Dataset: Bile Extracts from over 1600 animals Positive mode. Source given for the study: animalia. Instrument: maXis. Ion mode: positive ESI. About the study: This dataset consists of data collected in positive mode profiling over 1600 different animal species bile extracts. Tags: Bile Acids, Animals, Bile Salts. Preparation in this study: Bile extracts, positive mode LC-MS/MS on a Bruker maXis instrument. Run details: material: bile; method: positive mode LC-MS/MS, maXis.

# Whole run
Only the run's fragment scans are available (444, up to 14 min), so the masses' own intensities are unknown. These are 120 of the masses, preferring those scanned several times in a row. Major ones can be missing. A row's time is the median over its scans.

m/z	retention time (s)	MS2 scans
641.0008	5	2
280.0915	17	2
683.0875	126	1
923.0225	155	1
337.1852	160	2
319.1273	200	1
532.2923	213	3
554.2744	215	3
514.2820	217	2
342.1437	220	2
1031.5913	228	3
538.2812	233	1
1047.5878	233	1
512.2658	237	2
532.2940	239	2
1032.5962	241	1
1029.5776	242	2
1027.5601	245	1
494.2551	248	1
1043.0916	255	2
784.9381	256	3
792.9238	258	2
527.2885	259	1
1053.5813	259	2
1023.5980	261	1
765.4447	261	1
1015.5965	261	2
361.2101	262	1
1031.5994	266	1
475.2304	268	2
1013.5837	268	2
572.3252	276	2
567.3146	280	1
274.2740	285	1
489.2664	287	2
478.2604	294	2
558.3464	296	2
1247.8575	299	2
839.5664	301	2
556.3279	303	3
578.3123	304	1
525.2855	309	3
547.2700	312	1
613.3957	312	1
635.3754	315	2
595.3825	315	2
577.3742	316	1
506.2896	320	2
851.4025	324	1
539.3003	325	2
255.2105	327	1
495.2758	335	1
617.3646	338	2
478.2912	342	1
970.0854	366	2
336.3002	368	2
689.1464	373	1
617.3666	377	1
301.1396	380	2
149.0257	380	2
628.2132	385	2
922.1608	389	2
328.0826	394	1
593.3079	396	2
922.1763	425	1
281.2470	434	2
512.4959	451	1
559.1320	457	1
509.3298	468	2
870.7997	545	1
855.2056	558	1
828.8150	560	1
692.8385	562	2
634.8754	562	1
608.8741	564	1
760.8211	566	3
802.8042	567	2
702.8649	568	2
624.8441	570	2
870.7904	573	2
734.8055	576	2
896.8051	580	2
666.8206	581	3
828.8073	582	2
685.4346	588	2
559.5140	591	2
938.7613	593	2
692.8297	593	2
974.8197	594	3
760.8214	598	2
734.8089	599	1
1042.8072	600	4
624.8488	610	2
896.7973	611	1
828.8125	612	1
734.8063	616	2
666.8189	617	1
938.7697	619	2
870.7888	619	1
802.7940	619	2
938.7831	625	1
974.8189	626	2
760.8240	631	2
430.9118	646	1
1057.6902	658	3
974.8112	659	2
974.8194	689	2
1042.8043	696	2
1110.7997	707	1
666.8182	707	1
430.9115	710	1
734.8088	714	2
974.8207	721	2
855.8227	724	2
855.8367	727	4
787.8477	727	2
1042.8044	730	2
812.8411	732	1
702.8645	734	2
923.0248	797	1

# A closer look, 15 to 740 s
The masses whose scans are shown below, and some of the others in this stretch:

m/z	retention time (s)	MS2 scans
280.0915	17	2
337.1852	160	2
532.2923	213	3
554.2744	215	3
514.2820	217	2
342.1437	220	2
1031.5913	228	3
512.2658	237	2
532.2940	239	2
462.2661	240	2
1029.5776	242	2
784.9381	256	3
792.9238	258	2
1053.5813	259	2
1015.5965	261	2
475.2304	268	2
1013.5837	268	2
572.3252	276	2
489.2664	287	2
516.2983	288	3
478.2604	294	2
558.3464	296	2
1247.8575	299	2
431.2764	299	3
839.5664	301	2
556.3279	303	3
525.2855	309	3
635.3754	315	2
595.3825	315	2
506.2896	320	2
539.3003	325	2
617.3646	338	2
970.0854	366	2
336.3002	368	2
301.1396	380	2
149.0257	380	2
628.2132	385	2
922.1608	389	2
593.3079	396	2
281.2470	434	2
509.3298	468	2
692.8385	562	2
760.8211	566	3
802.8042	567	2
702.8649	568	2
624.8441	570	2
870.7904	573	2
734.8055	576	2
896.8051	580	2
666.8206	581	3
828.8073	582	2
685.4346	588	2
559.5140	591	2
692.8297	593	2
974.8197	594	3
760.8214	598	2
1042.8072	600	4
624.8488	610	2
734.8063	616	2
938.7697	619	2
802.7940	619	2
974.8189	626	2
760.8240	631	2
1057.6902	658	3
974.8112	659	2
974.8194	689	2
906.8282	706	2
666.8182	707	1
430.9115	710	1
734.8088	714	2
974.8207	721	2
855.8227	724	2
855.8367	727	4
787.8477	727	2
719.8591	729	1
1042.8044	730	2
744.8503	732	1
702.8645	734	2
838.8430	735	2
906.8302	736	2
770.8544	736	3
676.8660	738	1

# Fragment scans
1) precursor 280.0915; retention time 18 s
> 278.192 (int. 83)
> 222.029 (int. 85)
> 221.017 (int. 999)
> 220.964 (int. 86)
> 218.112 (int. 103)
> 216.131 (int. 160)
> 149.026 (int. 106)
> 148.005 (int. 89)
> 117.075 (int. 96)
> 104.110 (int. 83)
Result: Tentatively Glycero-3-phosphocholine, C[N+](C)(C)CCOP(=O)([O-])OCC(O)CO (C8H20NO6P, [M+Na]+).
Peaks:
221.017 = C5H11NaO6P+ (C3H9N lost)
Candidates for C8H20NO6P [M+Na]+, with the chance of each:
Glycero-3-phosphocholine, C[N+](C)(C)CCOP(=O)([O-])OCC(O)CO 0.58
beta-glycerylphosphocholine, C[N+](C)(C)CCOP(=O)([O-])OC(CO)CO 0.05
something else 0.37

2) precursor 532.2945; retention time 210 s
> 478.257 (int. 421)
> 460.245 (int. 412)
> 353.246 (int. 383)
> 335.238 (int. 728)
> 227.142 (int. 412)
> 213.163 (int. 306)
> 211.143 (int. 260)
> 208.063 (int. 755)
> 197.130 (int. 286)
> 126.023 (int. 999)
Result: C26H46NO8S+; most likely C26H45NO8S as [M+H]+. No structure assigned. Likely class: Steroids and steroid derivatives. A better scan would help confirm this.
Peaks:
126.023 = C2H8NO3S+
208.063 = C7H14NO4S+
213.163 = C16H21+
227.142 = C16H19O+
353.246 = C24H33O2+
Candidates for C26H45NO8S [M+H]+, with the chance of each:
CC(CC(O)C(=O)NCCS(=O)(=O)O)C1CC(O)C2C3C(O)CC4CC(O)CCC4(C)C3CCC12C 0.08
CC(CC(O)C(=O)NCCS(=O)(=O)O)C1CCC2C3C(O)C(O)C4CC(O)CCC4(C)C3CCC12C (in silico) 0.07
something else 0.85

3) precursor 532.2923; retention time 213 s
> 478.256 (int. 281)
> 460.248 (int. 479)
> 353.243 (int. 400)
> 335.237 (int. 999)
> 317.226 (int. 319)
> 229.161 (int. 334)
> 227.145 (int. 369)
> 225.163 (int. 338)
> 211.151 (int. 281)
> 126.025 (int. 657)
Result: [M+H]+ of C26H45NO8S; a weak lead is CC(CCC(=O)NCCS(=O)(=O)O)C1CCC2C3C(O)CC4C(O)C(O)CCC4(C)C3CC(O)C12C or something close to it. Likely class: Steroids and steroid derivatives.
Peaks:
211.151 = C13H23S+
225.163 = C17H21+
229.161 = C13H25OS+
317.226 = C24H29+
353.243 = C24H33O2+
Candidates for C26H45NO8S [M+H]+, with the chance of each:
CC(CCC(=O)NCCS(=O)(=O)O)C1CCC2C3C(O)CC4C(O)C(O)CCC4(C)C3CC(O)C12C 0.23
CC(CCC(=O)NCCS(=O)(=O)O)C1CCC2(O)C3C(O)CC4CC(O)CC(O)C4(C)C3CCC12C 0.12
CC(CCC(=O)NCCS(=O)(=O)O)C1CCC2C3C(O)CC4CC(O)C(O)CC4(C)C3CC(O)C12C (in silico) 0.04
CC(CCC(=O)NCCS(=O)(=O)O)C1CCC2C3C(O)C(O)C4CC(O)CCC4(C)C3CC(O)C12C (in silico) 0.03
something else 0.58

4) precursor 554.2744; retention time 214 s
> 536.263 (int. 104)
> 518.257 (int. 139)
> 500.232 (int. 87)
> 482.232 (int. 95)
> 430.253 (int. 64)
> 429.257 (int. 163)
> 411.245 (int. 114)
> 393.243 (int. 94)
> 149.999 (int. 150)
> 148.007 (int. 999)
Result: Comes out with scan 3, and the two masses fit one molecule, C26H45NO8S, as [M+H]+ there and [M+Na]+ here. That would make the ion C26H45NNaO8S+.
Peaks:
148.007 = C4H6NO3S+
149.999 = C5H5NNaOS+
429.257 = C24H38NaO5+ (C2H7NO3S lost)
430.253 = C23H37NNaO5+ (C3H8O3S lost)
536.263 = C26H43NNaO7S+ (H2O lost)
Candidates for C26H45NO8S [M+Na]+, with the chance of each:
CC(CCC(=O)NCCS(=O)(=O)O)C1CCC2C3C(O)C(O)C4CC(O)CCC4(C)C3CC(O)C12C (in silico) 0.08
CC(CCC(=O)NCCS(=O)(=O)O)C1CCC2C3C(O)CC4C(O)C(O)CCC4(C)C3CC(O)C12C 0.04
something else 0.88

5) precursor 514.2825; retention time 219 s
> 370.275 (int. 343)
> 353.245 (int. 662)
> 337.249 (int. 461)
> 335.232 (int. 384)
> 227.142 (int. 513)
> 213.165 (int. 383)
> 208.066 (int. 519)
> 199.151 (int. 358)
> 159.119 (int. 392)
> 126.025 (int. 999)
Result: Ion formula C26H44NO7S+; adduct and structure open. Likely class: Steroids and steroid derivatives.
Peaks:
159.119 = C9H19S+
199.151 = C12H23S+
227.142 = C16H19O+
337.249 = C24H33O+
353.245 = C24H33O2+
Candidates for C26H43NO7S [M+H]+, with the chance of each:
7-oxo-taurodeoxycholate, CC(CCC(=O)NCCS(=O)(=O)O)C1CCC2C3C(=O)CC4CC(O)CCC4(C)C3CC(O)C12C 0.04
CC(CCC(=O)NCCS(=O)(=O)O)C1CCC2(O)C3C(=O)CC4CC(O)CCC4(C)C3CCC12C (in silico) 0.03
CC(CCC(=O)NCCS(=O)(=O)O)C1CCC2C3C(O)C(O)C4CC(=O)CCC4(C)C3CCC12C (in silico) 0.03
something else 0.90

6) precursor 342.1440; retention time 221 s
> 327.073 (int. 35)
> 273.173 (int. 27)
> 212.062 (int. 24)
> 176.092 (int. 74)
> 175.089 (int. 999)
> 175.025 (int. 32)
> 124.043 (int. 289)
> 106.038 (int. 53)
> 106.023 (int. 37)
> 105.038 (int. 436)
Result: Tentative composition C18H20N3O4+. Another ion of the same compound would help confirm this. Some main peaks are unassigned, so the spectrum may be mixed.

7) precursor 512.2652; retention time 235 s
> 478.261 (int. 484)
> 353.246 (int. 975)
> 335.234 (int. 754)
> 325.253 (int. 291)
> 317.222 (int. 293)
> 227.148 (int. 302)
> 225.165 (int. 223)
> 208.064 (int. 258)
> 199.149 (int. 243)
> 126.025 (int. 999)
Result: Ion formula C26H42NO7S+; adduct and structure open. Likely class: Steroids and steroid derivatives.
Peaks:
199.149 = C15H19+
208.064 = C7H14NO4S+
227.148 = C13H23OS+
335.234 = C24H31O+
353.246 = C24H33O2+

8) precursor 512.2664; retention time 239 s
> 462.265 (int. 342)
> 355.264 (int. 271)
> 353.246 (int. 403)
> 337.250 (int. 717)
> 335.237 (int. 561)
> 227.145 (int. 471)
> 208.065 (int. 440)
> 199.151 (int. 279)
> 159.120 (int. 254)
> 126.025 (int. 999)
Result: Tentative composition C26H42NO7S+. A better scan would help confirm this.
Peaks:
159.120 = C9H19S+
199.151 = C12H23S+
208.065 = C7H14NO4S+
337.250 = C24H33O+
353.246 = C24H33O2+

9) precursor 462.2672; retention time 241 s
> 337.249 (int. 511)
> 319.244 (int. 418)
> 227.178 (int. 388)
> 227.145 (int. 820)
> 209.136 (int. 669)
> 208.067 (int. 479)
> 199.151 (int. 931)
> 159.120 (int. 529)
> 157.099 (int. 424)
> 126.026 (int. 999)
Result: Tentative composition C26H40NO4S+.
Peaks:
159.120 = C9H19S+
199.151 = C12H23S+
209.136 = C13H21S+
227.178 = C17H23+
337.249 = C24H33O+ (C2H7NO3S lost)

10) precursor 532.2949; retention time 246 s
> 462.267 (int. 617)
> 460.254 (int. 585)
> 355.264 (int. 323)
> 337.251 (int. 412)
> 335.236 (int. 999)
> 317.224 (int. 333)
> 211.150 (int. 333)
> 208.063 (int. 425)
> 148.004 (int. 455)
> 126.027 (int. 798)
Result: Tentative composition C26H46NO8S+. Likely class: Steroids and steroid derivatives.
Peaks:
208.063 = C7H14NO4S+
211.150 = C13H23S+
317.224 = C24H29+
335.236 = C24H31O+
337.251 = C24H33O+
460.254 = C26H38NO4S+
Candidates for C26H45NO8S [M+H]+, with the chance of each:
CC(CCC(=O)NCCS(=O)(=O)O)C1CCC2C3C(O)CC4C(O)C(O)CCC4(C)C3CC(O)C12C 0.08
CCC12CCC(O)CC1C(O)C(O)C1C3CCC(C(C)CCC(=O)NCCS(=O)(=O)O)C3C(O)CC12 0.06
CC(CCC(=O)NCCS(=O)(=O)O)C1CCC2C3C(O)C(O)C4CC(O)CCC4(C)C3CC(O)C12C (in silico) 0.03
something else 0.83

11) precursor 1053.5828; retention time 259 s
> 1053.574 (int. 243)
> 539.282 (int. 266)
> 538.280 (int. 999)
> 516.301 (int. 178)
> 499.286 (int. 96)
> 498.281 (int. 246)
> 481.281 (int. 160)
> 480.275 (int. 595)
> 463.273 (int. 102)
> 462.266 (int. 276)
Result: Ion formula C52H90N2NaO14S2+; adduct and structure open. Likely class: Steroids and steroid derivatives.

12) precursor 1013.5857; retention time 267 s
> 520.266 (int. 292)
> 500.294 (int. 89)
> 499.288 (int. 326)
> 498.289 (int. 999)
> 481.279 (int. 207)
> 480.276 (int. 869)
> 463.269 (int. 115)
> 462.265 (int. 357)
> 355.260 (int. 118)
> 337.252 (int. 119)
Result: Tentative composition C52H89N2O13S2+. Another ion of the same compound would help confirm this.

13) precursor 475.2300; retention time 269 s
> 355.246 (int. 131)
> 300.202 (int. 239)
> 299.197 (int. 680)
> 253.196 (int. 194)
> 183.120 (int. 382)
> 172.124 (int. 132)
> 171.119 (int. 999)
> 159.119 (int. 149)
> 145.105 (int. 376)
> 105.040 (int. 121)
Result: Tentative composition C26H35O8+. A better scan would help confirm this. Some main peaks are unassigned, so the spectrum may be mixed.

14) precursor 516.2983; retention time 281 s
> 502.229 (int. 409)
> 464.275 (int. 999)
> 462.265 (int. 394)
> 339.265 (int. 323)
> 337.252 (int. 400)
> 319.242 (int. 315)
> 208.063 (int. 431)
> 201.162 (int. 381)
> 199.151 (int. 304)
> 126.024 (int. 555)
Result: Likely Taurocholic acid, CC(CCC(=O)NCCS(=O)(=O)O)C1CCC2C3C(O)CC4CC(O)CCC4(C)C3CC(O)C12C or a close isomer (C26H45NO7S, [M+H]+). Likely class: Steroids and steroid derivatives.
Peaks:
199.151 = C12H23S+
201.162 = C15H21+
208.063 = C7H14NO4S+
339.265 = C24H35O+
462.265 = C26H40NO4S+ (3 H2O lost)
Candidates for C26H45NO7S [M+H]+, with the chance of each:
Taurocholic acid, CC(CCC(=O)NCCS(=O)(=O)O)C1CCC2C3C(O)CC4CC(O)CCC4(C)C3CC(O)C12C 0.32
CC(CCC(=O)NCCS(=O)(=O)O)C1CCC2C3(O)CCC4CC(O)CCC4(C)C3CC(O)C12C 0.04
CC(CCC(=O)NCCS(=O)(=O)O)C1CCC2C3C(O)CC4CC(O)CCC4(C)C3C(O)CC12C 0.03
CC(CCC(=O)NCCS(=O)(=O)O)C1CCC2C3CC(O)C4CC(O)CCC4(C)C3CC(O)C12C 0.03
something else 0.58

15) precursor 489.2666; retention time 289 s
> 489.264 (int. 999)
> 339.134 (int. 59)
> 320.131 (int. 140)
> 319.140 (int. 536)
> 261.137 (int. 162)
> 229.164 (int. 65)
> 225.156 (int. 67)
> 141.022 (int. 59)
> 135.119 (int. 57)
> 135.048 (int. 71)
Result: Tentative composition C22H42NaO10+. A better scan would help confirm this.

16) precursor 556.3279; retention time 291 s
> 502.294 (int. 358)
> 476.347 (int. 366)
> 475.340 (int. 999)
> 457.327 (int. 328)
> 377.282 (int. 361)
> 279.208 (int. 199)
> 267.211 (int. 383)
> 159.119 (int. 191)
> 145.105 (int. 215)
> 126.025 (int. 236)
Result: [M+H-H2O]+ of C29H51NO8S; a weak lead is CC(CCC(O)C(C)C(=O)NCCS(=O)(=O)O)C1CCC2C3C(O)CC4CC(O)CCC4(C)C3CC(O)C12C or something close to it. Likely class: Steroids and steroid derivatives. A better scan would help confirm this.
Peaks:
145.105 = C8H17S+
159.119 = C9H19S+
279.208 = C21H27+
377.282 = C27H37O+
457.327 = C29H45O4+
475.340 = C29H47O5+ (H3NO2S lost)

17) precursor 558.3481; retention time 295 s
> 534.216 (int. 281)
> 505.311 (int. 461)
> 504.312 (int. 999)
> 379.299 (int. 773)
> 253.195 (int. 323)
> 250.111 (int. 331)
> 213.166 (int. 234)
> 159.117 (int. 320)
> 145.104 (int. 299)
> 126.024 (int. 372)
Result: C29H52NO7S+; most likely C29H51NO7S as [M+H]+. No structure assigned. Likely class: Steroids and steroid derivatives.
Peaks:
145.104 = C8H17S+
159.117 = C12H15+
213.166 = C13H25S+
250.111 = C10H20NO4S+
504.312 = C29H46NO4S+ (3 H2O lost)
Candidates for C29H51NO7S [M+H]+, with the chance of each:
CC(CCCC(C)C1CCC2C3C(O)CC4CC(O)CCC4(C)C3CC(O)C12C)C(=O)NCCS(=O)(=O)O 0.44
something else 0.56

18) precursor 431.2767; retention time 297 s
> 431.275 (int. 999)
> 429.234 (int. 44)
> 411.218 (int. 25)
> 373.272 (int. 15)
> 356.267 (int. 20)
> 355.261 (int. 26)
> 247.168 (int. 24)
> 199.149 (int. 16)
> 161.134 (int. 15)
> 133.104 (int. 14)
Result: Tentative composition C24H40NaO5+.

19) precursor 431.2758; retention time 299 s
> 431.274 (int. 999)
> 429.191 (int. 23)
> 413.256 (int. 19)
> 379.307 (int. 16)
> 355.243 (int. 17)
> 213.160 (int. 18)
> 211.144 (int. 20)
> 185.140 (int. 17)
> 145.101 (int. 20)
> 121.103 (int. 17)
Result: Tentative composition C24H40NaO5+. A better scan would help confirm this.

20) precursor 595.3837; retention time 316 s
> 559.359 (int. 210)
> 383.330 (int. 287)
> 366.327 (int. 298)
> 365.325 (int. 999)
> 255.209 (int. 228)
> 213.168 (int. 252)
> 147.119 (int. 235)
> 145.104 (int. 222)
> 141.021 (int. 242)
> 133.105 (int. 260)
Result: Tentative composition C33H55O9+. A better scan would help confirm this.

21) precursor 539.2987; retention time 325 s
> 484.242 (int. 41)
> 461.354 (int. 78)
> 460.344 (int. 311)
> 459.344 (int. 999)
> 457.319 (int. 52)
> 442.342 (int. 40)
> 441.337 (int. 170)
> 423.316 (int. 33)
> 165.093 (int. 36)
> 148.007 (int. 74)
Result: C27H48NaO7S+; most likely C27H48O7S as [M+Na]+. No structure assigned. Likely class: Steroids and steroid derivatives.
Peaks:
441.337 = C27H46NaO3+ (H2O4S lost)
457.319 = C25H45O7+ (C2H3NaS lost)
459.344 = C27H48NaO4+ (SO3 lost)

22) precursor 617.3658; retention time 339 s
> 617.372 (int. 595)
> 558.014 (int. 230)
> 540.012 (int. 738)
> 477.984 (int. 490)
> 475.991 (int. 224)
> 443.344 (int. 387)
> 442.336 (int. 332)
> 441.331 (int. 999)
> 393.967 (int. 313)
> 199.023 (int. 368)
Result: Tentative composition C33H54NaO9+. A better scan would help confirm this. Some main peaks are unassigned, so the spectrum may be mixed.

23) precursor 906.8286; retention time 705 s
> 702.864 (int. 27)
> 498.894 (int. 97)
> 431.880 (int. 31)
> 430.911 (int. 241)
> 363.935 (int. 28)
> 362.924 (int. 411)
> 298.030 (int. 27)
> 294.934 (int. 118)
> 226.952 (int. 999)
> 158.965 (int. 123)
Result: Likely salt cluster ion.

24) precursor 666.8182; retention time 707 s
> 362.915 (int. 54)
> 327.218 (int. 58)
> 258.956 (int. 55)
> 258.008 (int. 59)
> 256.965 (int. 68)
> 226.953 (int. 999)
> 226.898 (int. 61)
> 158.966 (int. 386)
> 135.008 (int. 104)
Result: Likely inorganic or metal-containing ion. A better scan would help confirm this.

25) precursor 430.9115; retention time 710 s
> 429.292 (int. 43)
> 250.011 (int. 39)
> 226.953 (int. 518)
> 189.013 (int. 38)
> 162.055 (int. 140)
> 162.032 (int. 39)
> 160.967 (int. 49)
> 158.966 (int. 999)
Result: Likely salt cluster ion.

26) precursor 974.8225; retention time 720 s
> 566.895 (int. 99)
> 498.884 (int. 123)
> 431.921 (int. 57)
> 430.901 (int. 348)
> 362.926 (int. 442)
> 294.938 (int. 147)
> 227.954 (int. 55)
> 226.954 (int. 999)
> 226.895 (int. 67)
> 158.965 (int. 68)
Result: Tentative composition C63H108NO6+. A better scan would help confirm this. Some main peaks are unassigned, so the spectrum may be mixed.

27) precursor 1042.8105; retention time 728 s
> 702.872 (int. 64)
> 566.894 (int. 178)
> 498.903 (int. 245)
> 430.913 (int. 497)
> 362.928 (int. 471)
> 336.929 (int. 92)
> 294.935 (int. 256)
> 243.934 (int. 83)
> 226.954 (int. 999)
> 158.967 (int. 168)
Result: Probably not a sample metabolite as such: salt cluster ion, C15H11O26F6Na14+.

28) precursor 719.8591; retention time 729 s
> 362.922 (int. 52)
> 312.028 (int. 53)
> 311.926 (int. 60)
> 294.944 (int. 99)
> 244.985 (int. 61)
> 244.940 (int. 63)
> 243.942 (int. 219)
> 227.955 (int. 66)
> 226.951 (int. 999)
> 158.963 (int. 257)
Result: Probably not a sample metabolite as such: salt cluster ion, C9H9NO21Na11+. A better scan would help confirm this.

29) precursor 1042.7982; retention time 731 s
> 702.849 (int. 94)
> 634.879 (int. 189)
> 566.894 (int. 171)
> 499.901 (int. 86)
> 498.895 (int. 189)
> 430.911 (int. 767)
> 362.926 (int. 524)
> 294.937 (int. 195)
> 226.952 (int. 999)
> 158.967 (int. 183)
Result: Likely salt cluster ion.

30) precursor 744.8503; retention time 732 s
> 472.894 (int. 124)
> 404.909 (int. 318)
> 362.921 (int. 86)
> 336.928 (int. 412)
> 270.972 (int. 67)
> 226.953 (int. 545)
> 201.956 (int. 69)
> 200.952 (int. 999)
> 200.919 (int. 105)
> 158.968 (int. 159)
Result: Probably not a sample metabolite as such: salt cluster ion, C8H13O22PNa11+.

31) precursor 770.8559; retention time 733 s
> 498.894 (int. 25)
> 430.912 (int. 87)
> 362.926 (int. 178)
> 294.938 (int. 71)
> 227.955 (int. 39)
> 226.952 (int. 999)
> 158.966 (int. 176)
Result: Likely salt cluster ion. A better scan would help confirm this.

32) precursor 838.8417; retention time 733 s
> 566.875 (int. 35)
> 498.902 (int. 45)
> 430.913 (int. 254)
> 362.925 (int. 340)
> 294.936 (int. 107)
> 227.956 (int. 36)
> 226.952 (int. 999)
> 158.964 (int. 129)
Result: Likely salt cluster ion.

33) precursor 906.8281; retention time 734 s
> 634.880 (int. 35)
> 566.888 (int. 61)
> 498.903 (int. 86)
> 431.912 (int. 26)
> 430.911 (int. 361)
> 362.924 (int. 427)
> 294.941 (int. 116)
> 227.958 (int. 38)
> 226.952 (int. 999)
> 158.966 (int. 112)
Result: Likely salt cluster ion.

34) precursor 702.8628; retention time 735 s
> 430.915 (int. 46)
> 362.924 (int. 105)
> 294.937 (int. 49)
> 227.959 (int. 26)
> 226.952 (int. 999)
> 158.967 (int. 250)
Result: Likely salt cluster ion. A better scan would help confirm this.

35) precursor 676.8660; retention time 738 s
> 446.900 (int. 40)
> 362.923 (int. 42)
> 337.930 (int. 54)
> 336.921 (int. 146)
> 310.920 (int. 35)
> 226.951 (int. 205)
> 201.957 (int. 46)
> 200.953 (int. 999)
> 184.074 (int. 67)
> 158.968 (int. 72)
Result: Likely inorganic or metal-containing ion.

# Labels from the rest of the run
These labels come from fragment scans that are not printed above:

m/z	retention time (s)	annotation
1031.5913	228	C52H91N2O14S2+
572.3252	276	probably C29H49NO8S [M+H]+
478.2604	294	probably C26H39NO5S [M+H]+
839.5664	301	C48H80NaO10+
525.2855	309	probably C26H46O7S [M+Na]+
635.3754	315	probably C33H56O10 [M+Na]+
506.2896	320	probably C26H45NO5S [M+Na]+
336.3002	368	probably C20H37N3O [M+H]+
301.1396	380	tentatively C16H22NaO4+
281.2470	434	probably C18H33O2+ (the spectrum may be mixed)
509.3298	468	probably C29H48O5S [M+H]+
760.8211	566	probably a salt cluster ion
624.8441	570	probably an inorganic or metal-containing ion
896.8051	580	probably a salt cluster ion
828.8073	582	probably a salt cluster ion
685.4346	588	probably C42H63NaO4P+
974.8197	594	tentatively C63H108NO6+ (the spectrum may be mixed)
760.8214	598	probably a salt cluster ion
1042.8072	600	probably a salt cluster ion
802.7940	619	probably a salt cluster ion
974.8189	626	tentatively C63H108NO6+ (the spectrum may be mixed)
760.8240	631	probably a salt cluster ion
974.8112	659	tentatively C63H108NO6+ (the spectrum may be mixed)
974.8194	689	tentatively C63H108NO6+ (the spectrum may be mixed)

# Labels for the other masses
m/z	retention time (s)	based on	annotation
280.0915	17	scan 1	tentatively Glycero-3-phosphocholine, C8H20NO6P [M+Na]+
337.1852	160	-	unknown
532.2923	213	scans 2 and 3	tentatively CC(CCC(=O)NCCS(=O)(=O)O)C1CCC2C3C(O)CC4C(O)C(O)CCC4(C)C3CC(O)C12C or an isomer, C26H45NO8S [M+H]+
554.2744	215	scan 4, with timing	probably [M+Na]+ of the molecule that gives 532.2923 (C26H45NO8S)
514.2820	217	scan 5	C26H44NO7S+
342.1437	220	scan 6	tentatively C18H20N3O4+ (the spectrum may be mixed)
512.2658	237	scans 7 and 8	C26H42NO7S+
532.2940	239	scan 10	tentatively C26H46NO8S+
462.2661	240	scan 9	tentatively C26H40NO4S+
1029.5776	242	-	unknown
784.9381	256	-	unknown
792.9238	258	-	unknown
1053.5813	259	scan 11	C52H90N2NaO14S2+
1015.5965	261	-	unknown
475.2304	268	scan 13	tentatively C26H35O8+ (the spectrum may be mixed)
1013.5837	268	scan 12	tentatively C52H89N2O13S2+
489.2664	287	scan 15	tentatively C22H42NaO10+
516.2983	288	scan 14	likely Taurocholic acid or an isomer, C26H45NO7S [M+H]+
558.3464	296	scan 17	probably C29H51NO7S [M+H]+
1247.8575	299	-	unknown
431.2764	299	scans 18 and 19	tentatively C24H40NaO5+
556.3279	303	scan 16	tentatively CC(CCC(O)C(C)C(=O)NCCS(=O)(=O)O)C1CCC2C3C(O)CC4CC(O)CCC4(C)C3CC(O)C12C or an isomer, C29H51NO8S [M+H-H2O]+
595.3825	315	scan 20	tentatively C33H55O9+
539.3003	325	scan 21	probably C27H48O7S [M+Na]+
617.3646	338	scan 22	tentatively C33H54NaO9+ (the spectrum may be mixed)
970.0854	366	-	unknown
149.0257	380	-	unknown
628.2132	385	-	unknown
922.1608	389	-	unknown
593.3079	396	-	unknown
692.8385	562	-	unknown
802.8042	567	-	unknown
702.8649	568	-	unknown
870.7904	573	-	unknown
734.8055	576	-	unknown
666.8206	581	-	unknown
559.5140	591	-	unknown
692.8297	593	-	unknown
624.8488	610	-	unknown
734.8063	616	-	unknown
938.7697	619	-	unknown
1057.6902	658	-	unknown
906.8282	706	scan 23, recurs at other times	probably a salt cluster ion (perhaps background, or a peak's tail)
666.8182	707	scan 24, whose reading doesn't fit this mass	unknown
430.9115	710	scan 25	probably a salt cluster ion
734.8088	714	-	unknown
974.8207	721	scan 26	tentatively C63H108NO6+ (the spectrum may be mixed)
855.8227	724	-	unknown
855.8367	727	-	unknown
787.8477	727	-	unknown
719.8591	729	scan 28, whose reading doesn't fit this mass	unknown
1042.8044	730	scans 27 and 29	probably a salt cluster ion
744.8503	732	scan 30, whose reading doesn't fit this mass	unknown
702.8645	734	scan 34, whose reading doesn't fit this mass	unknown
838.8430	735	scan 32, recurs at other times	probably a salt cluster ion (perhaps background, or a peak's tail)
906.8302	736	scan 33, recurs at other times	probably a salt cluster ion (perhaps background, or a peak's tail)
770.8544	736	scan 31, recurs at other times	probably a salt cluster ion (perhaps background, or a peak's tail)
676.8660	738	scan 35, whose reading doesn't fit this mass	unknown

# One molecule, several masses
- At 213 s, 2 masses probably come from one molecule, tentatively CC(CCC(=O)NCCS(=O)(=O)O)C1CCC2C3C(O)CC4C(O)C(O)CCC4(C)C3CC(O)C12C or an isomer (C26H45NO8S): 532.2923 [M+H]+ and 554.2744 [M+Na]+.